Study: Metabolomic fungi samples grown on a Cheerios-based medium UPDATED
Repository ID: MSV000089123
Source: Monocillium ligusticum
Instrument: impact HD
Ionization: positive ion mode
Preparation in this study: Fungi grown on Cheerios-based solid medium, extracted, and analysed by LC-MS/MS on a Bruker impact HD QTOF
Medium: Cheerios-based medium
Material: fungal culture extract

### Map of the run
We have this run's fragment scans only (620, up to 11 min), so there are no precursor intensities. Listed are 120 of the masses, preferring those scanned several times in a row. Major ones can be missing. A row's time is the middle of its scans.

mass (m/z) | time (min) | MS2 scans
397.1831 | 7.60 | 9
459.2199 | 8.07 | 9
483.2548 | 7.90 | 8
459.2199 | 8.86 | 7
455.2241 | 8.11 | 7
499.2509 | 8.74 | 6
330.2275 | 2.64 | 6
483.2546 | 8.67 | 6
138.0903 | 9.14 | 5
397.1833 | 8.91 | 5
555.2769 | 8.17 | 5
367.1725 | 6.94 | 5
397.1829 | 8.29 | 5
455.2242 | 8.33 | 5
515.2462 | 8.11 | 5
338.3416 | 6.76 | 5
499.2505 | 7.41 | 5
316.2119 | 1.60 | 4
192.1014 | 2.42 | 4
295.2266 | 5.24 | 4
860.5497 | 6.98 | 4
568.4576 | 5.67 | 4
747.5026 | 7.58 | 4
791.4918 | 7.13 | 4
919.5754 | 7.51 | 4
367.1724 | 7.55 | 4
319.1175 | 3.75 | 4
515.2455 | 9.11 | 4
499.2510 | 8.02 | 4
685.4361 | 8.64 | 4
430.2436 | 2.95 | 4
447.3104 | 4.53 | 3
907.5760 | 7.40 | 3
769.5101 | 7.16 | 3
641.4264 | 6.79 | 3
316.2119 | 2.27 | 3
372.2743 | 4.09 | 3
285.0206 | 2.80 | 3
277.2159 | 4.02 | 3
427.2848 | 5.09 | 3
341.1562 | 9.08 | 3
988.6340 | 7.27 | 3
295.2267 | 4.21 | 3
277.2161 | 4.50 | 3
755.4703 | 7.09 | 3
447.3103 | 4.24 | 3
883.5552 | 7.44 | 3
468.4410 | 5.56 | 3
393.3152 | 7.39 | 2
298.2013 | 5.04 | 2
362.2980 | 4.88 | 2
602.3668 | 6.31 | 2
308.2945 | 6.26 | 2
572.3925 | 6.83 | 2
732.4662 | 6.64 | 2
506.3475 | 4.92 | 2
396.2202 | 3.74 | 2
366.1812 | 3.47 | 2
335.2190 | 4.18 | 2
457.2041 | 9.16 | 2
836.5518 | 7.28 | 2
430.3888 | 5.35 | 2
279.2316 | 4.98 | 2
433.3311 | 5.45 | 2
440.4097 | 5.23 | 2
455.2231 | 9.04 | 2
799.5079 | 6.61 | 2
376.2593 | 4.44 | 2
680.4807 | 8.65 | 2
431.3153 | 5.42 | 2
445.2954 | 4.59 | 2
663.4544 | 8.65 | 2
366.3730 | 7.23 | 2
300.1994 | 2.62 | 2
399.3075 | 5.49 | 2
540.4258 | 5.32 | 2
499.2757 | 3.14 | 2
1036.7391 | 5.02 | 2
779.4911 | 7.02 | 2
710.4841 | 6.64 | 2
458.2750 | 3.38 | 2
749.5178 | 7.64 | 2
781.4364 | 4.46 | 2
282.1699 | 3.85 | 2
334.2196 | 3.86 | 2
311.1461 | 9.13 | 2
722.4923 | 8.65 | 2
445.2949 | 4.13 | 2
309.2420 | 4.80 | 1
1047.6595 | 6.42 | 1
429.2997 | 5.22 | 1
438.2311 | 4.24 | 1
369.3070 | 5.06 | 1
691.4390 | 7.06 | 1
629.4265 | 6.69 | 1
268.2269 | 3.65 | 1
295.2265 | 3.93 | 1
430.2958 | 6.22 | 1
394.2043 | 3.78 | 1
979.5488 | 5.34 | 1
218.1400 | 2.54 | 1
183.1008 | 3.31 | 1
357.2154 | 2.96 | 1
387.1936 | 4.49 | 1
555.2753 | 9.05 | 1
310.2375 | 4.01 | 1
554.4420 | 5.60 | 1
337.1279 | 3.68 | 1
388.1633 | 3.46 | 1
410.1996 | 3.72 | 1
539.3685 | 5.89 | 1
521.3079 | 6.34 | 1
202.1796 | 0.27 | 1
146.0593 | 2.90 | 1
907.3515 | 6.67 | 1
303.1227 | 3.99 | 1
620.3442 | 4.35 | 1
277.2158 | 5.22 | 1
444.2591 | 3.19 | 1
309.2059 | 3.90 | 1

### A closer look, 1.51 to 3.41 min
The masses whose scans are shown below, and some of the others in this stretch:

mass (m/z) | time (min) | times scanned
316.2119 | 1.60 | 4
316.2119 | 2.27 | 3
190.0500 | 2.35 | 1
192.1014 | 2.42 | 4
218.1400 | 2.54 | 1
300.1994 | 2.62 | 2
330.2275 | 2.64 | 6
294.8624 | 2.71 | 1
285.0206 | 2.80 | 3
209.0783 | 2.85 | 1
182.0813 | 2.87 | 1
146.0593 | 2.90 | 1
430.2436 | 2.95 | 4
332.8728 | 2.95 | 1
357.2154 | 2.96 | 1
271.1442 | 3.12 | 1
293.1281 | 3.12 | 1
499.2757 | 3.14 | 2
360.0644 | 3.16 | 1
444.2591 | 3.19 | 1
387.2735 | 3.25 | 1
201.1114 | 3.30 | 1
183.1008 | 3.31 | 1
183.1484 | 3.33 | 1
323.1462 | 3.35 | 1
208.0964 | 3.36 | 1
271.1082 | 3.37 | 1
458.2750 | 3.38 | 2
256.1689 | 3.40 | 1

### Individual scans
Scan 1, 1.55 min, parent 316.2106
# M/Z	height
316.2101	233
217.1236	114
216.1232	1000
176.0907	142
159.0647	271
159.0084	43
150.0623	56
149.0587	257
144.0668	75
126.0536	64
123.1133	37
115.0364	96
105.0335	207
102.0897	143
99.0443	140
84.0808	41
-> The ion is C16H30NO5+. This scan alone may not settle the call.

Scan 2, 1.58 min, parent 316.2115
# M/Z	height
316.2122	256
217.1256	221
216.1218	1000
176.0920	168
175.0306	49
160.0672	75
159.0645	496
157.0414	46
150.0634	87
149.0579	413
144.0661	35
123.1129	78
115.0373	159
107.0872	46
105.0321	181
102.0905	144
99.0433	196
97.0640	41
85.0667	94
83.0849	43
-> Tentatively COC(=O)CCC(=O)OCCN1C(C)(C)CC(O)CC1(C)C (C16H29NO5, [M+H]+). This scan alone may not settle the call. Confidence 0.67.
Peak formulas, by exact mass:
- 83.0849 C6H11+
- 97.0640 C6H9O+
- 99.0433 C5H7O2+
- 102.0905 C5H12NO+
- 105.0321 C7H5O+
- 159.0645 C7H11O4+
- 216.1218 C10H18NO4+
- 316.2122 C16H30NO5+ (precursor)
Possible structures for C16H29NO5 [M+H]+ (probability):
- COC(=O)CCC(=O)OCCN1C(C)(C)CC(O)CC1(C)C: 0.67
- C=C(CC(=O)OC)OOCCN1C(C)(C)CC(O)CC1(C)C: 0.03
- not listed: 0.30

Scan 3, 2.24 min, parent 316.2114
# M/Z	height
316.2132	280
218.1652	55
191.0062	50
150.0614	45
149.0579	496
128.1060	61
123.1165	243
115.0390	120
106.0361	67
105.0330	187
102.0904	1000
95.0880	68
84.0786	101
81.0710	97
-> Likely formula C16H29NO5 ([M+H]+, ion C16H30NO5+). Confidence 0.89.
Peak formulas, by exact mass:
- 102.0904 C5H12NO+
- 105.0330 C7H5O+
- 115.0390 C5H7O3+
- 123.1165 C9H15+
- 128.1060 C7H14NO+
- 316.2132 C16H30NO5+ (precursor)
Possible structures for C16H29NO5 [M+H]+ (probability):
- COC(=O)CCC(=O)OCCN1C(C)(C)CC(O)CC1(C)C: 0.21
- COC(=O)CCC(=O)OC1CC(C)(C)N(CCO)C(C)(C)C1 (in silico): 0.06
- not listed: 0.73

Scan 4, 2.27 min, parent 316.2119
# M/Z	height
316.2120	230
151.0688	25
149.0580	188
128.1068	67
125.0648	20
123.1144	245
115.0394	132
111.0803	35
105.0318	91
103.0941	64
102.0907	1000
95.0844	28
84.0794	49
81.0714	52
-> Likely formula C16H29NO5 ([M+H]+, ion C16H30NO5+). This scan alone may not settle the call. Confidence 0.85.
Peak formulas, by exact mass:
- 84.0794 C5H10N+
- 102.0907 C5H12NO+
- 115.0394 C5H7O3+
- 128.1068 C7H14NO+
- 149.0580 C9H9O2+
- 316.2120 C16H30NO5+ (precursor)
Possible structures for C16H29NO5 [M+H]+ (probability):
- COC(=O)CCC(=O)OCCN1C(C)(C)CC(O)CC1(C)C: 0.09
- CC1(C)CC(OC(=O)CCCC(=O)O)CC(C)(C)N1CCO (in silico): 0.03
- not listed: 0.88

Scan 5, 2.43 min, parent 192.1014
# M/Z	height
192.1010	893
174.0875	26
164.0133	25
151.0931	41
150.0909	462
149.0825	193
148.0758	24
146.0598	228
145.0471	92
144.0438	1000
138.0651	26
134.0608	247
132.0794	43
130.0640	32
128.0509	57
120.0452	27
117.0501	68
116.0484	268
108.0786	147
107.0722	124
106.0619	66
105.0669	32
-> The ion is C11H14NO2+. Confidence 0.99.
Peak formulas, by exact mass:
- 107.0722 C7H9N+•
- 116.0484 C8H6N+ loss of C3H8O2
- 132.0794 C9H10N+ loss of C2H4O2
- 144.0438 C9H6NO+
- 146.0598 C9H8NO+ loss of C2H6O
- 149.0825 C9H11NO+•
- 150.0909 C9H12NO+ loss of C2H2O
- 192.1010 C11H14NO2+ (precursor)

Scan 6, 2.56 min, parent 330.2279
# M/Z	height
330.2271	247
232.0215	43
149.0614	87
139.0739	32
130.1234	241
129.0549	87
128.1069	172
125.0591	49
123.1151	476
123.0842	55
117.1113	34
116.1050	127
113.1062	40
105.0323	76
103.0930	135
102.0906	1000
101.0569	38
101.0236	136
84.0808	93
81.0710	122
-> Likely formula C17H31NO5 ([M+H]+, ion C17H32NO5+). Confidence 0.82. Likely class: Fatty Acyls. This scan alone may not settle the call.
Peak formulas, by exact mass:
- 84.0808 C5H10N+
- 101.0236 C4H5O3+
- 102.0906 C5H12NO+
- 105.0323 C7H5O+
- 125.0591 C7H9O2+
- 128.1069 C7H14NO+
- 129.0549 C6H9O3+
- 330.2271 C17H32NO5+ (precursor)
Possible structures for C17H31NO5 [M+H]+ (probability):
- CCOC(=O)CCC(=O)OC1CC(C)(C)N(CCO)C(C)(C)C1 (in silico): 0.16
- CCOC(=O)CCC(=O)OC(C)N1C(C)(C)CC(O)CC1(C)C: 0.03
- not listed: 0.81

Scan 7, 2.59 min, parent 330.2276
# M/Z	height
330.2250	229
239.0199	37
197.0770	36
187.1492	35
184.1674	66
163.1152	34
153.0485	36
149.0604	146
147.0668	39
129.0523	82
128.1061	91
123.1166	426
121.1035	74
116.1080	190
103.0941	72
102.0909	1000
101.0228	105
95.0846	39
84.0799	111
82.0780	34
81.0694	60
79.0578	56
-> Likely formula C17H31NO5 ([M+H]+, ion C17H32NO5+). Confidence 0.76.
Peak formulas, by exact mass:
- 81.0694 C6H9+
- 84.0799 C5H10N+
- 101.0228 C4H5O3+
- 102.0909 C5H12NO+
- 123.1166 C9H15+
- 128.1061 C7H14NO+
- 330.2250 C17H32NO5+ (precursor)
Possible structures for C17H31NO5 [M+H]+ (probability):
- CCOC(=O)CCC(=O)OC1CC(C)(C)N(CCO)C(C)(C)C1 (in silico): 0.19
- not listed: 0.81

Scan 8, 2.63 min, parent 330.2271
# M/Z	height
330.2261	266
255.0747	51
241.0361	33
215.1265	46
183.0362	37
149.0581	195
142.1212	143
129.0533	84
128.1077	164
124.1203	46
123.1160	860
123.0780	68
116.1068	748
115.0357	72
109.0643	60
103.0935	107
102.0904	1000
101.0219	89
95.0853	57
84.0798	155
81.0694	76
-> Likely formula C17H31NO5 ([M+H]+, ion C17H32NO5+). Confidence 0.77.
Peak formulas, by exact mass:
- 81.0694 C6H9+
- 84.0798 C5H10N+
- 95.0853 C7H11+
- 101.0219 C4H5O3+
- 102.0904 C5H12NO+
- 109.0643 C7H9O+
- 116.1068 C6H14NO+
- 123.1160 C9H15+
- 129.0533 C6H9O3+
- 142.1212 C8H16NO+
- 149.0581 C9H9O2+
- 215.1265 C11H19O4+
- 330.2261 C17H32NO5+ (precursor)
Possible structures for C17H31NO5 [M+H]+ (probability):
- CCOC(=O)CCC(=O)OC1CC(C)(C)N(CCO)C(C)(C)C1 (in silico): 0.19
- not listed: 0.81

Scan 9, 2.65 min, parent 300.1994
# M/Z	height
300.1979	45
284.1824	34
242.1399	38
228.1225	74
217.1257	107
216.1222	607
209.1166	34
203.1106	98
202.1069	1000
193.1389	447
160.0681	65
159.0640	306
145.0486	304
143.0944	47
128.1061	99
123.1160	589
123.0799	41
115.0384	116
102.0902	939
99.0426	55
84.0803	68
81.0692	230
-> Likely magnesium adduct ion: MgC12H31NO4Na+. Confidence 0.56.

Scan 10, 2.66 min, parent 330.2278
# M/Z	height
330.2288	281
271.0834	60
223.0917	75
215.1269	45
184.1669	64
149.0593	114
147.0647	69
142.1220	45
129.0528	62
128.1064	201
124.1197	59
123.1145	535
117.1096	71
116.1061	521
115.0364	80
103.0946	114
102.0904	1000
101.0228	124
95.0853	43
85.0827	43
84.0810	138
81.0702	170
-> Likely formula C17H31NO5 ([M+H]+, ion C17H32NO5+). Confidence 0.77.
Peak formulas, by exact mass:
- 81.0702 C6H9+
- 84.0810 C5H10N+
- 95.0853 C7H11+
- 101.0228 C4H5O3+
- 102.0904 C5H12NO+
- 116.1061 C6H14NO+
- 128.1064 C7H14NO+
- 142.1220 C8H16NO+
- 147.0647 C6H11O4+
- 149.0593 C9H9O2+
- 215.1269 C11H19O4+
- 330.2288 C17H32NO5+ (precursor)
Possible structures for C17H31NO5 [M+H]+ (probability):
- CCOC(=O)CCC(=O)OC1CC(C)(C)N(CCO)C(C)(C)C1 (in silico): 0.19
- not listed: 0.81

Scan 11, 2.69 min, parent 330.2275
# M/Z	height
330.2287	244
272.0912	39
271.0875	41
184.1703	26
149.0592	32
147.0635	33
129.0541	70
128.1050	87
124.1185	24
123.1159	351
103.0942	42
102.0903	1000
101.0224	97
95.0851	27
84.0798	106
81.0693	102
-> Likely formula C17H31NO5 ([M+H]+, ion C17H32NO5+). Confidence 0.89. Likely class: Fatty Acyls.
Peak formulas, by exact mass:
- 81.0693 C6H9+
- 84.0798 C5H10N+
- 101.0224 C4H5O3+
- 102.0903 C5H12NO+
- 123.1159 C9H15+
- 129.0541 C6H9O3+
- 330.2287 C17H32NO5+ (precursor)
Possible structures for C17H31NO5 [M+H]+ (probability):
- CCOC(=O)CCC(=O)OC1CC(C)(C)N(CCO)C(C)(C)C1 (in silico): 0.20
- CCOC(=O)CCC(=O)OC(C)N1C(C)(C)CC(O)CC1(C)C: 0.03
- not listed: 0.77

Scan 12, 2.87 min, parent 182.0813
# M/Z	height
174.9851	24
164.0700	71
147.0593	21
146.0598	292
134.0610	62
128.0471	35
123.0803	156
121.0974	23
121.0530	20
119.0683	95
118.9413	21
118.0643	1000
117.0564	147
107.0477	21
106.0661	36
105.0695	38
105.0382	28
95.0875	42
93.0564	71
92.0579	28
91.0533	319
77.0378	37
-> Likely formula C9H11NO3 ([M+H]+, ion C9H12NO3+). Confidence 0.99.
Peak formulas, by exact mass:
- 91.0533 C7H7+ loss of C2H5NO3
- 117.0564 C8H7N+•
- 118.0643 C8H8N+ loss of CH2O2 + H2O
- 146.0598 C9H8NO+ loss of 2 H2O
- 164.0700 C9H10NO2+ loss of H2O
Possible structures for C9H11NO3 [M+H]+ (probability):
- O=C(O)c1ccccc1NCCO: 0.23
- not listed: 0.77

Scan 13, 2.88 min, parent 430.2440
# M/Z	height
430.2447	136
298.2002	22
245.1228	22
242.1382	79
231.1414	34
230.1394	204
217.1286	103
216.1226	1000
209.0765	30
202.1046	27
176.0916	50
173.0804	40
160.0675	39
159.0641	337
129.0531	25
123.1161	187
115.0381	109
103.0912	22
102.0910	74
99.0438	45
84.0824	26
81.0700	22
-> [M+H]+ of C21H35NO8, probably COC(=O)CCC(=O)OCCN1C(C)(C)CC(OC(=O)CCC(=O)OC)CC1(C)C. Confidence 0.77. Likely class: Carboxylic acids and derivatives.
Peak formulas, by exact mass:
- 99.0438 C5H7O2+
- 102.0910 C5H12NO+
- 115.0381 C5H7O3+
- 123.1161 C9H15+
- 159.0641 C7H11O4+
- 176.0916 C7H14NO4+
- 216.1226 C10H18NO4+
- 242.1382 C12H20NO4+
- 430.2447 C21H36NO8+ (precursor)
Possible structures for C21H35NO8 [M+H]+ (probability):
- COC(=O)CCC(=O)OCCN1C(C)(C)CC(OC(=O)CCC(=O)OC)CC1(C)C: 0.77
- not listed: 0.23

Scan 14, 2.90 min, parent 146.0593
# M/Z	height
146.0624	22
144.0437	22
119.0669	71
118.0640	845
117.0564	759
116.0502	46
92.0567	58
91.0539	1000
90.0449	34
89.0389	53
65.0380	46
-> Elutes with scan 12, and together they fit one molecule, C9H11NO3, as [M+H]+ there and [M+H-2H2O]+ here. The ion is then C9H8NO+.
Peak formulas, by exact mass:
- 65.0380 C5H5+ loss of C4H3NO
- 89.0389 C7H5+ loss of C2H3NO
- 91.0539 C7H7+ loss of C2HNO
- 117.0564 C8H7N+•
- 118.0640 C8H8N+ loss of CO

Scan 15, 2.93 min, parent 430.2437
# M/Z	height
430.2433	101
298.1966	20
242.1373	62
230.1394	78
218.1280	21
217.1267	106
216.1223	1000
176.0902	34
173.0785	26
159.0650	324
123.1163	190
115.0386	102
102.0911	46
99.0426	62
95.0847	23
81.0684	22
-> [M+H]+ of C21H35NO8, probably COC(=O)CCC(=O)OCCN1C(C)(C)CC(OC(=O)CCC(=O)OC)CC1(C)C. Confidence 0.78.
Peak formulas, by exact mass:
- 102.0911 C5H12NO+
- 115.0386 C5H7O3+
- 123.1163 C9H15+
- 159.0650 C7H11O4+
- 216.1223 C10H18NO4+
- 242.1373 C12H20NO4+
- 430.2433 C21H36NO8+ (precursor)
Possible structures for C21H35NO8 [M+H]+ (probability):
- COC(=O)CCC(=O)OCCN1C(C)(C)CC(OC(=O)CCC(=O)OC)CC1(C)C: 0.78
- not listed: 0.22

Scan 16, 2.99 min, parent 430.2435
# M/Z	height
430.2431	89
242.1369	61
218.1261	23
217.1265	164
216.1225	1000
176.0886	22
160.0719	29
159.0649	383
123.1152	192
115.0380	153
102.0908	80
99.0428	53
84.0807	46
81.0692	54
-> [M+H]+ of C21H35NO8, probably COC(=O)CCC(=O)OCCN1C(C)(C)CC(OC(=O)CCC(=O)OC)CC1(C)C. Confidence 0.78. Likely class: Carboxylic acids and derivatives.
Peak formulas, by exact mass:
- 81.0692 C6H9+
- 84.0807 C5H10N+ tetrahydropyridinium (piperidine type)
- 99.0428 C5H7O2+
- 102.0908 C5H12NO+
- 115.0380 C5H7O3+
- 159.0649 C7H11O4+
- 216.1225 C10H18NO4+
- 242.1369 C12H20NO4+
- 430.2431 C21H36NO8+ (precursor)
Possible structures for C21H35NO8 [M+H]+ (probability):
- COC(=O)CCC(=O)OCCN1C(C)(C)CC(OC(=O)CCC(=O)OC)CC1(C)C: 0.78
- not listed: 0.22

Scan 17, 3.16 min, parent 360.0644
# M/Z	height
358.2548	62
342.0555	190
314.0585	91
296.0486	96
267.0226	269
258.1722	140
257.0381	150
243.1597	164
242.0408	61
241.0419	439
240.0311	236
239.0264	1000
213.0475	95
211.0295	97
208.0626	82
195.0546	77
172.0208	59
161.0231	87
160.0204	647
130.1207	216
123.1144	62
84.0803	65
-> Likely formula C16H13N3O5S ([M+H]+, ion C16H14N3O5S+). Confidence 0.95.
Peak formulas, by exact mass:
- 160.0204 C9H6NS+
- 172.0208 C10H6NS+
- 195.0546 C12H7N2O+
- 213.0475 C12H9N2S+
- 239.0264 C13H7N2OS+
- 241.0419 C13H9N2OS+
- 296.0486 C15H10N3O2S+ loss of CH2O2 + H2O
- 314.0585 C15H12N3O3S+ loss of CH2O2
Possible structures for C16H13N3O5S [M+H]+ (probability):
- Indolokine A8, O=C(O)CNC(=O)C1=NC(C(=O)O)=C(c2c[nH]c3ccccc23)SC1: 0.49
- not listed: 0.51

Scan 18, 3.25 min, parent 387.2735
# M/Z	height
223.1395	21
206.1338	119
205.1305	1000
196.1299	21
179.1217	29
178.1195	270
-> The ion is C20H36N4NaO2+. Confidence 0.98.
Peak formulas, by exact mass:
- 178.1195 C9H17NNaO+
- 205.1305 C10H18N2NaO+

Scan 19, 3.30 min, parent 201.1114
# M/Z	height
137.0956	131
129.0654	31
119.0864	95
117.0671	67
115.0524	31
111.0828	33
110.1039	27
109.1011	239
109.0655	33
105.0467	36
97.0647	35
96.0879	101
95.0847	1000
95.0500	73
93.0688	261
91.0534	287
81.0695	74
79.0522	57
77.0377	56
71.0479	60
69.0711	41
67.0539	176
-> Likely formula C10H16O4 ([M+H]+, ion C10H17O4+). Confidence 0.89.
Peak formulas, by exact mass:
- 67.0539 C5H7+
- 71.0479 C4H7O+
- 77.0377 C6H5+
- 81.0695 C6H9+
- 91.0534 C7H7+
- 93.0688 C7H9+
- 95.0847 C7H11+
- 109.1011 C8H13+ loss of C2H4O4
- 137.0956 C9H13O+ loss of CH2O2 + H2O

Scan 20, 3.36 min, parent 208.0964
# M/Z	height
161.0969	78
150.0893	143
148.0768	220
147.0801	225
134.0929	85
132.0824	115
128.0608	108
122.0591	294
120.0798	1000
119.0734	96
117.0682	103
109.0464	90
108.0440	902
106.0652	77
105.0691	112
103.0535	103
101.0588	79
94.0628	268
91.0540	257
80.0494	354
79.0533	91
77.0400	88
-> The ion is C11H14NO3+. Confidence 0.98.
Peak formulas, by exact mass:
- 79.0533 C6H7+
- 80.0494 C5H6N+
- 91.0540 C7H7+
- 101.0588 C5H9O2+
- 103.0535 C8H7+
- 105.0691 C8H9+
- 106.0652 C7H8N+
- 108.0440 C6H6NO+
- 120.0798 C8H10N+ loss of C3H4O3
- 122.0591 C7H8NO+ loss of C4H6O2
- 128.0608 C10H8+•
- 147.0801 C10H11O+ loss of CH3NO2

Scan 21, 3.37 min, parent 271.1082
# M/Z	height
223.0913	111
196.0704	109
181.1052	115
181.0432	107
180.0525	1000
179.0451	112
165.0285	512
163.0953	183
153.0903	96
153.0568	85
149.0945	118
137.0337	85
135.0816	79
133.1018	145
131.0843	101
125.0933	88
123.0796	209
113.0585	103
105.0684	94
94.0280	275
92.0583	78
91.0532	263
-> Likely formula C15H14N2O3 ([M+H]+, ion C15H15N2O3+). This scan alone may not settle the call. Confidence 0.80.
Peak formulas, by exact mass:
- 91.0532 C7H7+
- 94.0280 C5H4NO+
- 105.0684 C8H9+
- 113.0585 C6H9O2+
- 131.0843 C10H11+
- 137.0337 C6H5N2O2+
- 165.0285 C7H5N2O3+
- 179.0451 C8H7N2O3+ loss of C7H8
- 180.0525 C8H8N2O3+•

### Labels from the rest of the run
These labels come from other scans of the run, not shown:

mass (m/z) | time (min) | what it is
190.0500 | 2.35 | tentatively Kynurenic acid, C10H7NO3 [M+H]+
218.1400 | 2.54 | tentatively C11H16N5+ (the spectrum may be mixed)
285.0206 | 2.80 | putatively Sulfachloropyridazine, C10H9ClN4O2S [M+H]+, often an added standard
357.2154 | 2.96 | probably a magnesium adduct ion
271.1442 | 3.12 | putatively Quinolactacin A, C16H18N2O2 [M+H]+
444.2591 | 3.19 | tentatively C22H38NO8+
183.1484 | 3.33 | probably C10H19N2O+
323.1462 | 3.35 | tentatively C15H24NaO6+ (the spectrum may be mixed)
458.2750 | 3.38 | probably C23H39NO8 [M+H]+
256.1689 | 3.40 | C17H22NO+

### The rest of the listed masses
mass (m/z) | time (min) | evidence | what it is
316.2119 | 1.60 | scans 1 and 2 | tentatively COC(=O)CCC(=O)OCCN1C(C)(C)CC(O)CC1(C)C, C16H29NO5 [M+H]+, usually a lab contaminant
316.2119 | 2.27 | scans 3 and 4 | probably C16H29NO5 [M+H]+
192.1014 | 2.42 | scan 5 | C11H14NO2+
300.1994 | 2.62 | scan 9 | probably a magnesium adduct ion
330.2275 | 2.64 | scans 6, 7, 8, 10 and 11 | probably C17H31NO5 [M+H]+
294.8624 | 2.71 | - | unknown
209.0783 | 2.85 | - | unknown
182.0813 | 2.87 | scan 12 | probably C9H11NO3 [M+H]+
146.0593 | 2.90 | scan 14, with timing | probably [M+H-2H2O]+ of the molecule that gives 182.0813 (C9H11NO3)
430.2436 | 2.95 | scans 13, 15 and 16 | likely COC(=O)CCC(=O)OCCN1C(C)(C)CC(OC(=O)CCC(=O)OC)CC1(C)C, C21H35NO8 [M+H]+, usually a lab contaminant
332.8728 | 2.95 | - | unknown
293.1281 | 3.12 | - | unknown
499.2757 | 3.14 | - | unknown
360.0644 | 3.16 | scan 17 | probably C16H13N3O5S [M+H]+
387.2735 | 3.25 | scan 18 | C20H36N4NaO2+
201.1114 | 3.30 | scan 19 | probably C10H16O4 [M+H]+
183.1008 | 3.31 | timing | probably [M+H-H2O]+ of the molecule that gives 201.1114 (C10H16O4)
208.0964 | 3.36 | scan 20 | C11H14NO3+
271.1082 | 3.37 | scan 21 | probably C15H14N2O3 [M+H]+

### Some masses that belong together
- At 2.87 min, 2 masses probably come from one molecule, C9H11NO3: 182.0813 [M+H]+ and 146.0593 [M+H-2H2O]+.
- At 3.30 min, 2 masses probably come from one molecule, C10H16O4: 201.1114 [M+H]+ and 183.1008 [M+H-H2O]+.